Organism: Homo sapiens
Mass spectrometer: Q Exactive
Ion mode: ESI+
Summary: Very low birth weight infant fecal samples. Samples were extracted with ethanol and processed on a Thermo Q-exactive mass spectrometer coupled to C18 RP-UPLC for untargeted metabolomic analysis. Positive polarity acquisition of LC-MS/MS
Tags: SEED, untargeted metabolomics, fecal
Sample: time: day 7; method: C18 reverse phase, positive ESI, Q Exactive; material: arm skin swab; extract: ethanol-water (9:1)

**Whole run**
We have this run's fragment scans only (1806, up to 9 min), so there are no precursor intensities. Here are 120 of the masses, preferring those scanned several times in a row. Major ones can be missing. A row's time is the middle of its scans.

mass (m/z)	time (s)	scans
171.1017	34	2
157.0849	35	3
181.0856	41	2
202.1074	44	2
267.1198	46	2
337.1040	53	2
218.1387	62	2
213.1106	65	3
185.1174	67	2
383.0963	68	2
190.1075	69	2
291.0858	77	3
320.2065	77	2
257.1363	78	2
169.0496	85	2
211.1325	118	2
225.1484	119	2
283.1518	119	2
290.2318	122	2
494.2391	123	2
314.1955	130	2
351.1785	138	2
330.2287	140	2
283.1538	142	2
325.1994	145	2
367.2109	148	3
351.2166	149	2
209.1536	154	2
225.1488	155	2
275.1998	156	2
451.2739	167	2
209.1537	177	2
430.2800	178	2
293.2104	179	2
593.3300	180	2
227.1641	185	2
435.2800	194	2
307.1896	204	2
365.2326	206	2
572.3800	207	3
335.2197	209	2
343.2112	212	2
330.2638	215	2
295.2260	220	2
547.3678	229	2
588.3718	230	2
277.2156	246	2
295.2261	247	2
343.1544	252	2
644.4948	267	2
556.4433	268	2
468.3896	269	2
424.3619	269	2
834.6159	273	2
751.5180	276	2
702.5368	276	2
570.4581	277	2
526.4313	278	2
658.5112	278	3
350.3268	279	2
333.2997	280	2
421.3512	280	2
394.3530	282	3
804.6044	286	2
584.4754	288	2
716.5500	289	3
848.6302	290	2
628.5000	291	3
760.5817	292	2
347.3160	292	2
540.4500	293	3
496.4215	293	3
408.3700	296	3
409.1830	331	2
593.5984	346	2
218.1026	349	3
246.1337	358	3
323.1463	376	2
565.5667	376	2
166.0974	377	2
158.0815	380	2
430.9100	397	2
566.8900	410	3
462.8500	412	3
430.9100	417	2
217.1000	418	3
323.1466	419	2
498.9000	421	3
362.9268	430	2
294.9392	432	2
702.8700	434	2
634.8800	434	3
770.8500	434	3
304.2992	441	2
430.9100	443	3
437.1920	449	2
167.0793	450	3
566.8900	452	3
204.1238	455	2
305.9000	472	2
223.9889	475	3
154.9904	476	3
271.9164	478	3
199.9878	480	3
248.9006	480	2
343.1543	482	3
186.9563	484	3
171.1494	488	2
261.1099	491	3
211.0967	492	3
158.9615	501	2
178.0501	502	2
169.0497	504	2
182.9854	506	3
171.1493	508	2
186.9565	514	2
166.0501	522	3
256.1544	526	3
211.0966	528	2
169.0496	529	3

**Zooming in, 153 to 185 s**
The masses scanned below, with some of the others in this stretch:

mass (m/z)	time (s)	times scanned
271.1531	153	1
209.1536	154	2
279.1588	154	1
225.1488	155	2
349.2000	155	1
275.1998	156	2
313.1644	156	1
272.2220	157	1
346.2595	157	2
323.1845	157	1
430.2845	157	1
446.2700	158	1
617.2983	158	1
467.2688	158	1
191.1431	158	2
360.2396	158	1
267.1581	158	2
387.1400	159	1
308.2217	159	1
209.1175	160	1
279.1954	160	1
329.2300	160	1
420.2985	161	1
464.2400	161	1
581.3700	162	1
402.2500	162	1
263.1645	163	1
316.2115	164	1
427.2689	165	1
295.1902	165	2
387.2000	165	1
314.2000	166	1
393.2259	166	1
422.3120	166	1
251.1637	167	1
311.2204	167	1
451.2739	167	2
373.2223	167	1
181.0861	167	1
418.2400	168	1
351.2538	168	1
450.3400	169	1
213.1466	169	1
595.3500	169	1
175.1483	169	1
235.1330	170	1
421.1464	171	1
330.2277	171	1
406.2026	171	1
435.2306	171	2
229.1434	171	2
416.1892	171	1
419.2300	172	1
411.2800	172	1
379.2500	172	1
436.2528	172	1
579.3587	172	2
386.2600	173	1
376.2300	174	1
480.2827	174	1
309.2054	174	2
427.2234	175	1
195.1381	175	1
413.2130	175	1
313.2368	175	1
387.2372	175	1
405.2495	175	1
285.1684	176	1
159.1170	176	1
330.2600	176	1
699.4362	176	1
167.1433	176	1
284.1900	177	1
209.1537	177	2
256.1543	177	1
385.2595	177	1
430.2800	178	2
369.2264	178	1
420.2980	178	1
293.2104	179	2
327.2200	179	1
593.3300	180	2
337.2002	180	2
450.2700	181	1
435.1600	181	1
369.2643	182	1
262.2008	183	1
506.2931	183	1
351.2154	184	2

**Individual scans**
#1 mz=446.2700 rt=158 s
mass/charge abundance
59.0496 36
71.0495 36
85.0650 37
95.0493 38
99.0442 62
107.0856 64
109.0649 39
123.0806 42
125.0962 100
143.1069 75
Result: Likely formula C22H36O8 ([M+NH4]+, ion C22H40NO8+). Confidence 0.92.
Chance of each structure for C22H36O8 [M+NH4]+:
- CC1(C)OCC(C2OC(C)(C)OC2C=CC2OC(C)(C)OC2C2COC(C)(C)O2)O1 (0.11)
- CCOC(=O)CC1OC2CC3OC4COC(C)(C)OC4CCC3OC2(C)CC1(C)O (0.03)
- other (0.86)
Peak formulas, by exact mass:
- m/z 59.0496 C3H7O+
- m/z 71.0495 C4H7O+
- m/z 85.0650 C5H9O+
- m/z 95.0493 C6H7O+
- m/z 99.0442 C5H7O2+
- m/z 107.0856 C8H11+
- m/z 109.0649 C7H9O+
- m/z 125.0962 C8H13O+
- m/z 143.1069 C8H15O2+

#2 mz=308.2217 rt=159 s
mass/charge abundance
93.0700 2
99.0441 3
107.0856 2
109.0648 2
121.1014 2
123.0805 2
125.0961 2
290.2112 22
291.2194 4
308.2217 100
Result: The ion is C18H30NO3+. Confidence 1.00.
Peak formulas, by exact mass:
- m/z 93.0700 C7H9+
- m/z 99.0441 C5H7O2+
- m/z 107.0856 C8H11+
- m/z 109.0648 C7H9O+
- m/z 121.1014 C9H13+
- m/z 125.0961 C8H13O+
- m/z 290.2112 C18H28NO2+ (loss of H2O)
- m/z 291.2194 C18H29NO2+•
- m/z 308.2217 precursor

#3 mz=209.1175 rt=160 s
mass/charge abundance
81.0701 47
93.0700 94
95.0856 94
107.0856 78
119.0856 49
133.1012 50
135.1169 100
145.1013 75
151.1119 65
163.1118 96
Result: The ion is C12H17O3+. Confidence 1.00.
Peak formulas, by exact mass:
- m/z 81.0701 C6H9+
- m/z 93.0700 C7H9+
- m/z 95.0856 C7H11+
- m/z 107.0856 C8H11+
- m/z 119.0856 C9H11+ (loss of C3H6O3)
- m/z 133.1012 C10H13+ (loss of C2H4O3)
- m/z 135.1169 C10H15+ (loss of C2H2O3)
- m/z 145.1013 C11H13+ (loss of CH2O2 + H2O)
- m/z 151.1119 C10H15O+ (loss of C2H2O2)
- m/z 163.1118 C11H15O+ (loss of CH2O2)

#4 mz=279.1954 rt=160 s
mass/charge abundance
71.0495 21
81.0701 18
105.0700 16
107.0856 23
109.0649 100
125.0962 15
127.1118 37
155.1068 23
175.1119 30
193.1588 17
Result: The ion is C17H27O3+. Confidence 0.99.
Peak formulas, by exact mass:
- m/z 71.0495 C4H7O+
- m/z 81.0701 C6H9+
- m/z 105.0700 C8H9+
- m/z 107.0856 C8H11+
- m/z 109.0649 C7H9O+
- m/z 125.0962 C8H13O+
- m/z 127.1118 C8H15O+
- m/z 155.1068 C9H15O2+
- m/z 175.1119 C12H15O+
- m/z 193.1588 C13H21O+ (loss of C4H6O2)

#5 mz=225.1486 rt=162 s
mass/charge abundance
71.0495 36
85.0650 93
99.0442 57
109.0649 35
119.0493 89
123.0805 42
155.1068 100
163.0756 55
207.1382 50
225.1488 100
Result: The ion is C13H21O3+. Confidence 1.00.
Peak formulas, by exact mass:
- m/z 71.0495 C4H7O+
- m/z 85.0650 C5H9O+
- m/z 99.0442 C5H7O2+
- m/z 109.0649 C7H9O+
- m/z 119.0493 C8H7O+
- m/z 155.1068 C9H15O2+ (loss of C4H6O)
- m/z 163.0756 C10H11O2+
- m/z 207.1382 C13H19O2+ (loss of H2O)
- m/z 225.1488 precursor

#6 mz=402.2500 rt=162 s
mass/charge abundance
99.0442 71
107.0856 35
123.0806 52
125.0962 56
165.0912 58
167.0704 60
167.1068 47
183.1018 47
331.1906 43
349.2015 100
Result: Likely formula C20H32O7 ([M+NH4]+, ion C20H36NO7+). Confidence 0.97.
Peak formulas, by exact mass:
- m/z 99.0442 C5H7O2+
- m/z 107.0856 C8H11+
- m/z 125.0962 C8H13O+
- m/z 165.0912 C10H13O2+
- m/z 167.0704 C9H11O3+
- m/z 167.1068 C10H15O2+
- m/z 183.1018 C10H15O3+
- m/z 331.1906 C20H27O4+
- m/z 349.2015 C20H29O5+ (loss of 2 H2O + NH3)

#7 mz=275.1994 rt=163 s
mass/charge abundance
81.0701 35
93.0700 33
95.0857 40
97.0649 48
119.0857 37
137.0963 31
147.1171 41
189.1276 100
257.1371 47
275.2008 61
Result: The ion is C18H27O2+. Confidence 1.00.
Chance of each structure for C18H26O2 [M+H]+:
- CC(=O)C=CC=C(C)C=CC12OC1(C)CCCC2(C)C (0.09)
- CC(=O)C=CC=C(C)C=CC1=C(C)C(O)CCC1(C)C (0.03)
- other (0.88)
Peak formulas, by exact mass:
- m/z 81.0701 C6H9+
- m/z 93.0700 C7H9+
- m/z 95.0857 C7H11+
- m/z 97.0649 C6H9O+
- m/z 119.0857 C9H11+
- m/z 137.0963 C9H13O+
- m/z 147.1171 C11H15+
- m/z 189.1276 C13H17O+ (loss of C5H10O)
- m/z 275.2008 precursor

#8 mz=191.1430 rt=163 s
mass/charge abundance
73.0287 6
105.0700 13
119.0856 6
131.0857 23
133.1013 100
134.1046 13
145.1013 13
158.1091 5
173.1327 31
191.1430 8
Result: The ion is C13H19O+. Confidence 1.00.
Peak formulas, by exact mass:
- m/z 105.0700 C8H9+ (loss of C5H10O)
- m/z 119.0856 C9H11+ (loss of C4H8O)
- m/z 131.0857 C10H11+ (loss of C3H8O)
- m/z 133.1013 C10H13+ (loss of C3H6O)
- m/z 145.1013 C11H13+ (loss of C2H6O)
- m/z 173.1327 C13H17+ (loss of H2O)
- m/z 191.1430 precursor

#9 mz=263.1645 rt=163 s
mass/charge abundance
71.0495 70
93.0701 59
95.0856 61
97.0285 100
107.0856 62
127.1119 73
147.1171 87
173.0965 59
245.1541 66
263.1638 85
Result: The ion is C16H23O3+. Confidence 1.00.
Peak formulas, by exact mass:
- m/z 71.0495 C4H7O+
- m/z 93.0701 C7H9+
- m/z 95.0856 C7H11+
- m/z 97.0285 C5H5O2+
- m/z 107.0856 C8H11+
- m/z 127.1119 C8H15O+
- m/z 147.1171 C11H15+
- m/z 173.0965 C12H13O+ (loss of C4H10O2)
- m/z 245.1541 C16H21O2+ (loss of H2O)
- m/z 263.1638 precursor

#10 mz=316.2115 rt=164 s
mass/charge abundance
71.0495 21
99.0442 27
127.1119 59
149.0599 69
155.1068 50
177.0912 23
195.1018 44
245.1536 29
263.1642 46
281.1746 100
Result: Likely formula C16H26O5 ([M+NH4]+, ion C16H30NO5+). Confidence 0.95.
Peak formulas, by exact mass:
- m/z 71.0495 C4H7O+
- m/z 99.0442 C5H7O2+
- m/z 127.1119 C8H15O+
- m/z 149.0599 C9H9O2+
- m/z 155.1068 C9H15O2+
- m/z 245.1536 C16H21O2+
- m/z 263.1642 C16H23O3+ (loss of 2 H2O + NH3)
- m/z 281.1746 C16H25O4+ (loss of H2O + NH3)

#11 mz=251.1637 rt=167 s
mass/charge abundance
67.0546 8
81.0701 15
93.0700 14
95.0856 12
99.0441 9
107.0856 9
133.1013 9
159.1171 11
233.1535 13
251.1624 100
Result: The ion is C15H23O3+. Confidence 1.00.
Peak formulas, by exact mass:
- m/z 67.0546 C5H7+
- m/z 81.0701 C6H9+
- m/z 93.0700 C7H9+
- m/z 95.0856 C7H11+
- m/z 99.0441 C5H7O2+
- m/z 107.0856 C8H11+
- m/z 133.1013 C10H13+
- m/z 159.1171 C12H15+ (loss of C3H8O3)
- m/z 233.1535 C15H21O2+ (loss of H2O)
- m/z 251.1624 precursor

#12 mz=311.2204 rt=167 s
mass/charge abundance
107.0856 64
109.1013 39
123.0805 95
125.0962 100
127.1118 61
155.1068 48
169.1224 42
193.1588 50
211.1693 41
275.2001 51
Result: The ion is C18H31O4+. Confidence 1.00.
Peak formulas, by exact mass:
- m/z 107.0856 C8H11+
- m/z 109.1013 C8H13+
- m/z 125.0962 C8H13O+
- m/z 127.1118 C8H15O+
- m/z 155.1068 C9H15O2+
- m/z 169.1224 C10H17O2+
- m/z 193.1588 C13H21O+
- m/z 211.1693 C13H23O2+
- m/z 275.2001 C18H27O2+ (loss of 2 H2O)

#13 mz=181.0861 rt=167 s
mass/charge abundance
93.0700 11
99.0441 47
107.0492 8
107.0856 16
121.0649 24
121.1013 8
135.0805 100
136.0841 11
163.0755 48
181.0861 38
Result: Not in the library, but it fragments like Phloroglucinol (Oc1cc(O)cc(O)c1) offset by +54.0470 = +C4H6. That gives C10H12O3 ([M+H]+). The scaffold is a hypothesis.
Peak formulas, by exact mass:
- m/z 99.0441 C5H7O2+ (loss of C5H6O)
- m/z 107.0856 C8H11+ (loss of C2H2O3)
- m/z 121.0649 C8H9O+ (loss of C2H4O2)
- m/z 135.0805 C9H11O+ (loss of CH2O2)
- m/z 163.0755 C10H11O2+ (loss of H2O)
- m/z 181.0861 precursor

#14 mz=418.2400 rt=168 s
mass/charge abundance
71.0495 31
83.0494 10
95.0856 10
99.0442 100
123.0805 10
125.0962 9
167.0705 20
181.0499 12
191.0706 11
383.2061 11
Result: Likely formula C20H32O8 ([M+NH4]+, ion C20H36NO8+). Confidence 0.93.
Peak formulas, by exact mass:
- m/z 71.0495 C4H7O+
- m/z 83.0494 C5H7O+
- m/z 95.0856 C7H11+
- m/z 99.0442 C5H7O2+
- m/z 125.0962 C8H13O+
- m/z 167.0705 C9H11O3+
- m/z 181.0499 C9H9O4+
- m/z 191.0706 C11H11O3+
- m/z 383.2061 C20H31O7+ (loss of H2O + NH3)

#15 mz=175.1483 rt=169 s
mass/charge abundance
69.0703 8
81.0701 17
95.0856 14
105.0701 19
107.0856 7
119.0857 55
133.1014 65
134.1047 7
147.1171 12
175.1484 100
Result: The ion is C13H19+. Confidence 0.92.
Peak formulas, by exact mass:
- m/z 69.0703 C5H9+
- m/z 81.0701 C6H9+ (loss of C7H10)
- m/z 95.0856 C7H11+ (loss of C6H8)
- m/z 105.0701 C8H9+ (loss of C5H10)
- m/z 107.0856 C8H11+ (loss of C5H8)
- m/z 119.0857 C9H11+ (loss of C4H8)
- m/z 133.1014 C10H13+ (loss of C3H6)
- m/z 147.1171 C11H15+ (loss of C2H4)
- m/z 175.1484 precursor

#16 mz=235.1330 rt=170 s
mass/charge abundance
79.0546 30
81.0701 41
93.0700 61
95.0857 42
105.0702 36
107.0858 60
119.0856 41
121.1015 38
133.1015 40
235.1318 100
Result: Likely formula C14H18O3 ([M+H]+, ion C14H19O3+). Confidence 0.84.
Peak formulas, by exact mass:
- m/z 79.0546 C6H7+
- m/z 81.0701 C6H9+
- m/z 93.0700 C7H9+
- m/z 95.0857 C7H11+
- m/z 105.0702 C8H9+
- m/z 107.0858 C8H11+
- m/z 119.0856 C9H11+
- m/z 121.1015 C9H13+
- m/z 133.1015 C10H13+
- m/z 235.1318 precursor

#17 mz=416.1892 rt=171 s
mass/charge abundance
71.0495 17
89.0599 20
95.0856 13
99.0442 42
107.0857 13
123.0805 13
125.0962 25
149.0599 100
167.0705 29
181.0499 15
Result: Likely formula C19H26O9 ([M+NH4]+, ion C19H30NO9+). Confidence 0.91.
Chance of each structure for C19H26O9 [M+NH4]+:
- O=C(CCC(=O)OCCOCCOC(=O)c1ccccc1)OCCOCCO (in silico) (0.11)
- other (0.89)
Peak formulas, by exact mass:
- m/z 71.0495 C4H7O+
- m/z 89.0599 C4H9O2+
- m/z 95.0856 C7H11+
- m/z 99.0442 C5H7O2+
- m/z 107.0857 C8H11+
- m/z 125.0962 C8H13O+
- m/z 149.0599 C9H9O2+
- m/z 167.0705 C9H11O3+
- m/z 181.0499 C9H9O4+

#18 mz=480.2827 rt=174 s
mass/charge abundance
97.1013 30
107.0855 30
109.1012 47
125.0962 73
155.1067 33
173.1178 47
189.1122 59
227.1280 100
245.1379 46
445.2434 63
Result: Ion formula probably C22H42NO10+.
Peak formulas, by exact mass:
- m/z 97.1013 C7H13+
- m/z 107.0855 C8H11+
- m/z 109.1012 C8H13+
- m/z 125.0962 C8H13O+
- m/z 155.1067 C9H15O2+
- m/z 173.1178 C9H17O3+
- m/z 189.1122 C9H17O4+
- m/z 227.1280 C12H19O4+
- m/z 245.1379 C12H21O5+
- m/z 445.2434 C22H37O9+ (loss of H2O + NH3)

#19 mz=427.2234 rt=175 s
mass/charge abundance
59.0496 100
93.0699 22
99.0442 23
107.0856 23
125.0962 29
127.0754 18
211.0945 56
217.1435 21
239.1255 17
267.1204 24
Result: Low-mass fragments fit 107.0856 C8H11+, 93.0699 C7H9+, 59.0496 C3H7O+. Formula: undetermined. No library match.

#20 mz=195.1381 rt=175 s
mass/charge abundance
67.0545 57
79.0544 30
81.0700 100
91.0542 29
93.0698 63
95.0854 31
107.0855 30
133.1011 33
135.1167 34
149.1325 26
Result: The ion is C12H19O2+. Confidence 0.92.
Peak formulas, by exact mass:
- m/z 67.0545 C5H7+
- m/z 79.0544 C6H7+
- m/z 81.0700 C6H9+
- m/z 91.0542 C7H7+
- m/z 93.0698 C7H9+
- m/z 95.0854 C7H11+
- m/z 107.0855 C8H11+ (loss of C4H8O2)
- m/z 133.1011 C10H13+ (loss of C2H6O2)
- m/z 135.1167 C10H15+ (loss of C2H4O2)
- m/z 149.1325 C11H17+ (loss of CH2O2)

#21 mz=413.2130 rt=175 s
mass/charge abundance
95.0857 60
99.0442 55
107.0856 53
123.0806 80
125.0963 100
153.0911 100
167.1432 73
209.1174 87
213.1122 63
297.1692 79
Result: Ion formula probably C19H34NaO8+. A better scan would help confirm this. Confidence 0.64.
Peak formulas, by exact mass:
- m/z 95.0857 C7H11+
- m/z 99.0442 C5H7O2+
- m/z 107.0856 C8H11+
- m/z 125.0963 C8H13O+
- m/z 153.0911 C9H13O2+
- m/z 167.1432 C11H19O+
- m/z 209.1174 C12H17O3+
- m/z 213.1122 C11H17O4+

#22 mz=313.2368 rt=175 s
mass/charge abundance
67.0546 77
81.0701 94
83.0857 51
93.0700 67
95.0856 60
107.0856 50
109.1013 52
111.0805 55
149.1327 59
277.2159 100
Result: Likely formula C18H32O4 ([M+H]+, ion C18H33O4+). Confidence 0.78.
Peak formulas, by exact mass:
- m/z 67.0546 C5H7+
- m/z 81.0701 C6H9+
- m/z 83.0857 C6H11+
- m/z 93.0700 C7H9+
- m/z 95.0856 C7H11+
- m/z 107.0856 C8H11+
- m/z 109.1013 C8H13+
- m/z 111.0805 C7H11O+
- m/z 149.1327 C11H17+
- m/z 277.2159 C18H29O2+ (loss of 2 H2O)

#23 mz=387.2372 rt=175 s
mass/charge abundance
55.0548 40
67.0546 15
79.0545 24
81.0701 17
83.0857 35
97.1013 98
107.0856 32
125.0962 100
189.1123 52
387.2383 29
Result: The ion is C20H35O7+. Confidence 1.00.
Peak formulas, by exact mass:
- m/z 55.0548 C4H7+
- m/z 67.0546 C5H7+
- m/z 79.0545 C6H7+
- m/z 81.0701 C6H9+
- m/z 83.0857 C6H11+
- m/z 97.1013 C7H13+
- m/z 107.0856 C8H11+
- m/z 125.0962 C8H13O+
- m/z 189.1123 C9H17O4+
- m/z 387.2383 precursor

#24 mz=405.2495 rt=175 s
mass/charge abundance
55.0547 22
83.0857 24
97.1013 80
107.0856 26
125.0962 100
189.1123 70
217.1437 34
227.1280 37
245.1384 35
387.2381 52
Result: Ion formula probably C20H37O8+.
Peak formulas, by exact mass:
- m/z 55.0547 C4H7+
- m/z 83.0857 C6H11+
- m/z 97.1013 C7H13+
- m/z 107.0856 C8H11+
- m/z 125.0962 C8H13O+
- m/z 189.1123 C9H17O4+
- m/z 217.1437 C11H21O4+
- m/z 227.1280 C12H19O4+
- m/z 245.1384 C12H21O5+
- m/z 387.2381 C20H35O7+ (loss of H2O)

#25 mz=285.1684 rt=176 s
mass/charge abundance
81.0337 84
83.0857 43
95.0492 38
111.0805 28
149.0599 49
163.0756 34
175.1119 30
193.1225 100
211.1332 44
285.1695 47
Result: Likely formula C15H24O5 ([M+H]+, ion C15H25O5+). Confidence 0.89.
Chance of each structure for C15H24O5 [M+H]+:
- CCC=CCC1C(=O)CCC1CC(=O)OCC(O)CO (0.15)
- O=C(CCCCCCCc1ccco1)OCC(O)CO (in silico) (0.05)
- other (0.80)
Peak formulas, by exact mass:
- m/z 81.0337 C5H5O+
- m/z 83.0857 C6H11+
- m/z 95.0492 C6H7O+
- m/z 111.0805 C7H11O+
- m/z 149.0599 C9H9O2+
- m/z 175.1119 C12H15O+
- m/z 193.1225 C12H17O2+ (loss of C3H8O3)
- m/z 211.1332 C12H19O3+ (loss of C3H6O2)
- m/z 285.1695 precursor

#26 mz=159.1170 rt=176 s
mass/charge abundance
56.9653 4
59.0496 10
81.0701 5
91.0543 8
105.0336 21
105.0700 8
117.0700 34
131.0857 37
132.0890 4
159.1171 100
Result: The ion is C12H15+. Confidence 1.00.
Peak formulas, by exact mass:
- m/z 81.0701 C6H9+ (loss of C6H6)
- m/z 91.0543 C7H7+ (loss of C5H8)
- m/z 105.0700 C8H9+ (loss of C4H6)
- m/z 117.0700 C9H9+ (loss of C3H6)
- m/z 131.0857 C10H11+ (loss of C2H4)
- m/z 159.1171 precursor

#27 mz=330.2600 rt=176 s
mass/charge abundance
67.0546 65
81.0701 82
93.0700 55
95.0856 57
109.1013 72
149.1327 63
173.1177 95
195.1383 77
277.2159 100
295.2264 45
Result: Low-mass fragments fit 109.1013 C8H13+, 95.0856 C7H11+, 93.0700 C7H9+, 81.0701 C6H9+, 67.0546 C5H7+. Formula: undetermined. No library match.

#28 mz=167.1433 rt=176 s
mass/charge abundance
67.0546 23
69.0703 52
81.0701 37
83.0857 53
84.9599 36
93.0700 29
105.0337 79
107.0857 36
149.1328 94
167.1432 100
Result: The ion is C11H19O+. Confidence 1.00.
Peak formulas, by exact mass:
- m/z 67.0546 C5H7+
- m/z 69.0703 C5H9+ (loss of C6H10O)
- m/z 81.0701 C6H9+ (loss of C5H10O)
- m/z 83.0857 C6H11+ (loss of C5H8O)
- m/z 93.0700 C7H9+ (loss of C4H10O)
- m/z 107.0857 C8H11+ (loss of C3H8O)
- m/z 149.1328 C11H17+ (loss of H2O)
- m/z 167.1432 precursor

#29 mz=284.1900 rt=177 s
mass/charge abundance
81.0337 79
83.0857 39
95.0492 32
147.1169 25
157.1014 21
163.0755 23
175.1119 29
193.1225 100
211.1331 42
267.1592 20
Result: Low-mass fragments fit 147.1169 C11H15+, 83.0857 C6H11+. Formula: undetermined. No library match.

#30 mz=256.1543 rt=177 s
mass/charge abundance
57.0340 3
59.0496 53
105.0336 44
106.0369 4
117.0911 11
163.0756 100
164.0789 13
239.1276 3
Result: Likely formula C13H18O4 ([M+NH4]+, ion C13H22NO4+). Confidence 0.99.
Chance of each structure for C13H18O4 [M+NH4]+:
- 1-(2-hydroxypropoxy)propan-2-yl benzoate, CC(O)COCC(C)OC(=O)c1ccccc1 (0.13)
- 1-(1-hydroxypropan-2-yloxy)propan-2-yl benzoate, CC(CO)OCC(C)OC(=O)c1ccccc1 (0.10)
- 2-(2-hydroxypropoxy)propyl benzoate, CC(O)COC(C)COC(=O)c1ccccc1 (0.04)
- 2-(1-hydroxypropan-2-yloxy)propyl benzoate, CC(CO)OC(C)COC(=O)c1ccccc1 (0.03)
- other (0.70)
Peak formulas, by exact mass:
- m/z 59.0496 C3H7O+
- m/z 105.0336 C7H5O+
- m/z 117.0911 C6H13O2+
- m/z 163.0756 C10H11O2+

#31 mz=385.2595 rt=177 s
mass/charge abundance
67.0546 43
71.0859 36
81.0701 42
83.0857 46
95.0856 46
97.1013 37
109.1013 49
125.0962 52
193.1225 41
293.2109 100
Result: Ion formula probably C21H37O6+. Confidence 0.56.
Peak formulas, by exact mass:
- m/z 67.0546 C5H7+
- m/z 71.0859 C5H11+
- m/z 81.0701 C6H9+
- m/z 83.0857 C6H11+
- m/z 95.0856 C7H11+
- m/z 97.1013 C7H13+
- m/z 109.1013 C8H13+
- m/z 125.0962 C8H13O+
- m/z 193.1225 C12H17O2+
- m/z 293.2109 C18H29O3+ (loss of C3H8O3)

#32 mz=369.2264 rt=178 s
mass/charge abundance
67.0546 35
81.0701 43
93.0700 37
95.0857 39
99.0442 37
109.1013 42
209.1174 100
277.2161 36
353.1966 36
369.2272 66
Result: The ion is C20H33O6+. This ion alone may not settle the call. Confidence 0.98.
Peak formulas, by exact mass:
- m/z 67.0546 C5H7+
- m/z 81.0701 C6H9+
- m/z 93.0700 C7H9+
- m/z 95.0857 C7H11+
- m/z 99.0442 C5H7O2+
- m/z 109.1013 C8H13+
- m/z 209.1174 C12H17O3+
- m/z 277.2161 C18H29O2+ (loss of C2H4O4)
- m/z 353.1966 C19H29O6+ (loss of CH4)
- m/z 369.2272 precursor

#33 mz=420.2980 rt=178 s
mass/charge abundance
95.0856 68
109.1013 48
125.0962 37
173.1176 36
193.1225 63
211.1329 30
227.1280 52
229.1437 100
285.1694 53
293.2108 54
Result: Likely formula C21H38O7 ([M+NH4]+, ion C21H42NO7+). A better scan would help confirm this. Confidence 0.80.
Peak formulas, by exact mass:
- m/z 95.0856 C7H11+
- m/z 109.1013 C8H13+
- m/z 125.0962 C8H13O+
- m/z 173.1176 C9H17O3+
- m/z 193.1225 C12H17O2+
- m/z 211.1329 C12H19O3+
- m/z 227.1280 C12H19O4+
- m/z 229.1437 C12H21O4+
- m/z 293.2108 C18H29O3+

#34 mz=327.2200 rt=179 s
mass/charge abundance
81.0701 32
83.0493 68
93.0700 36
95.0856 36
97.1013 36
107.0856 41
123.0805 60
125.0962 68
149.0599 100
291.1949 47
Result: Low-mass fragments fit 107.0856 C8H11+, 97.1013 C7H13+, 95.0856 C7H11+, 93.0700 C7H9+, 81.0701 C6H9+. Formula: undetermined. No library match.

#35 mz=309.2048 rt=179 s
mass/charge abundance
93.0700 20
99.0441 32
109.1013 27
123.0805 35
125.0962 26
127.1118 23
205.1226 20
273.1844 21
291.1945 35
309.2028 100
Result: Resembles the [M+H-H2O]+ spectrum of FA 18:3;O2 (m/z 293.2111); the precursor differs by +O. Ion formula C18H29O4+. The formula is firmer than the structure.
Peak formulas, by exact mass:
- m/z 93.0700 C7H9+
- m/z 99.0441 C5H7O2+
- m/z 109.1013 C8H13+
- m/z 125.0962 C8H13O+
- m/z 205.1226 C13H17O2+
- m/z 291.1945 C18H27O3+ (loss of H2O)
- m/z 309.2028 precursor

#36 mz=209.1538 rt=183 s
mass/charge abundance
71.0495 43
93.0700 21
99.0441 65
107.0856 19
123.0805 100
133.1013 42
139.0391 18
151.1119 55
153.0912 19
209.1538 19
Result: The ion is C13H21O2+. Confidence 1.00.
Peak formulas, by exact mass:
- m/z 71.0495 C4H7O+
- m/z 93.0700 C7H9+
- m/z 99.0441 C5H7O2+
- m/z 107.0856 C8H11+
- m/z 133.1013 C10H13+ (loss of C3H8O2)
- m/z 151.1119 C10H15O+ (loss of C3H6O)
- m/z 153.0912 C9H13O2+ (loss of C4H8)
- m/z 209.1538 precursor

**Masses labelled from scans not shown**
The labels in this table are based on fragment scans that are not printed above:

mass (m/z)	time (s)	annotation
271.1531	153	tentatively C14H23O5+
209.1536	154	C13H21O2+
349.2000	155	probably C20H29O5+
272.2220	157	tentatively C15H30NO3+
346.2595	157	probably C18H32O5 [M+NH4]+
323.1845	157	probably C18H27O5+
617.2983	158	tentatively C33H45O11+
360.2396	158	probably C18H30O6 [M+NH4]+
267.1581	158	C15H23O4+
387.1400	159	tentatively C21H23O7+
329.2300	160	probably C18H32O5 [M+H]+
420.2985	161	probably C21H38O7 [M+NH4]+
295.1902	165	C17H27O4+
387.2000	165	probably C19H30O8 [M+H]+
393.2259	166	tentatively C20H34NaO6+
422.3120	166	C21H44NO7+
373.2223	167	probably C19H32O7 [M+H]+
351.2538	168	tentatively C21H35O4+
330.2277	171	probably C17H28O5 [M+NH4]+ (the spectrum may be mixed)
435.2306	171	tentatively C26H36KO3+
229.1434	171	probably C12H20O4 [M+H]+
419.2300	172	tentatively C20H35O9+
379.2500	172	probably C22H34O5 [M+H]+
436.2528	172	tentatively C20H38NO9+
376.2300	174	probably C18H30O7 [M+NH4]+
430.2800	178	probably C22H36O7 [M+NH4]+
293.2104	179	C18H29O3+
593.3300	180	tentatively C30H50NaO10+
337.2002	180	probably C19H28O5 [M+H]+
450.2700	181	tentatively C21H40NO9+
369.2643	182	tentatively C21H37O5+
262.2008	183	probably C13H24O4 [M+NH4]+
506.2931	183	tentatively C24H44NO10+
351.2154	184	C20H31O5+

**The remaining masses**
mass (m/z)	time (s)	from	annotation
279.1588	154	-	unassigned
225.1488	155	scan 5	C13H21O3+
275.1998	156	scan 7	C18H27O2+
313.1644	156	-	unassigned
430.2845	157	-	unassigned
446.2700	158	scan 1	probably C22H36O8 [M+NH4]+
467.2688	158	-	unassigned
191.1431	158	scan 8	C13H19O+
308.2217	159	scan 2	C18H30NO3+
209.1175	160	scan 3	C12H17O3+
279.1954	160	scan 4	C17H27O3+
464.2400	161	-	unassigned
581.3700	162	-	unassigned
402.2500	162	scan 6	probably C20H32O7 [M+NH4]+
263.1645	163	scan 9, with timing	probably [M+H-2H2O]+ of the molecule that gives 316.2115 (C16H26O5)
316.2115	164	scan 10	probably C16H26O5 [M+NH4]+
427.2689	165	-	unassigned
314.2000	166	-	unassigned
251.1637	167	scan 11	C15H23O3+
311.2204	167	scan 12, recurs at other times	C18H31O4+ (perhaps background, or a peak's tail)
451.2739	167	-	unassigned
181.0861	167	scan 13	probably C10H12O3 [M+H]+
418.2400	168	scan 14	probably C20H32O8 [M+NH4]+
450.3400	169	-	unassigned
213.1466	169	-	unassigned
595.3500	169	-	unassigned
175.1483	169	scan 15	C13H19+
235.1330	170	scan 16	probably C14H18O3 [M+H]+
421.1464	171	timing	probably [M+Na]+ of the molecule that gives 416.1892 (C19H26O9)
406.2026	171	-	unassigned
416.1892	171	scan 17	probably C19H26O9 [M+NH4]+
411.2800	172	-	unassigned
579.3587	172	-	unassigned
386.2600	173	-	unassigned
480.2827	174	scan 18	tentatively C22H42NO10+
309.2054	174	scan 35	C18H29O4+
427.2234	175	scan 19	unassigned
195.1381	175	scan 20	C12H19O2+
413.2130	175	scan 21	tentatively C19H34NaO8+
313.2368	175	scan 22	probably C18H32O4 [M+H]+
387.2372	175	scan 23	C20H35O7+
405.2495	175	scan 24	tentatively C20H37O8+
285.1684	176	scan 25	probably C15H24O5 [M+H]+
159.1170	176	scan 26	C12H15+
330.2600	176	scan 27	unassigned
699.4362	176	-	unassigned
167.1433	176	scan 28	C11H19O+
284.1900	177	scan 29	unassigned
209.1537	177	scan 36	C13H21O2+
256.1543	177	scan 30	probably C13H18O4 [M+NH4]+
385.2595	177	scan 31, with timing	probably [M+H-H2O]+ of the molecule that gives 420.2980 (C21H38O7)
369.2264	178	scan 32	probably C20H33O6+
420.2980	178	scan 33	probably C21H38O7 [M+NH4]+
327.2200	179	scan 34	unassigned
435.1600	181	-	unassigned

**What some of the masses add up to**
- At 164 s, 2 masses probably come from one molecule, C16H26O5: 316.2115 [M+NH4]+ and 263.1645 [M+H-2H2O]+.
- At 171 s, 2 masses probably come from one molecule, C19H26O9: 416.1892 [M+NH4]+ and 421.1464 [M+Na]+.
- At 178 s, 2 masses probably come from one molecule, C21H38O7: 420.2980 [M+NH4]+ and 385.2595 [M+H-H2O]+.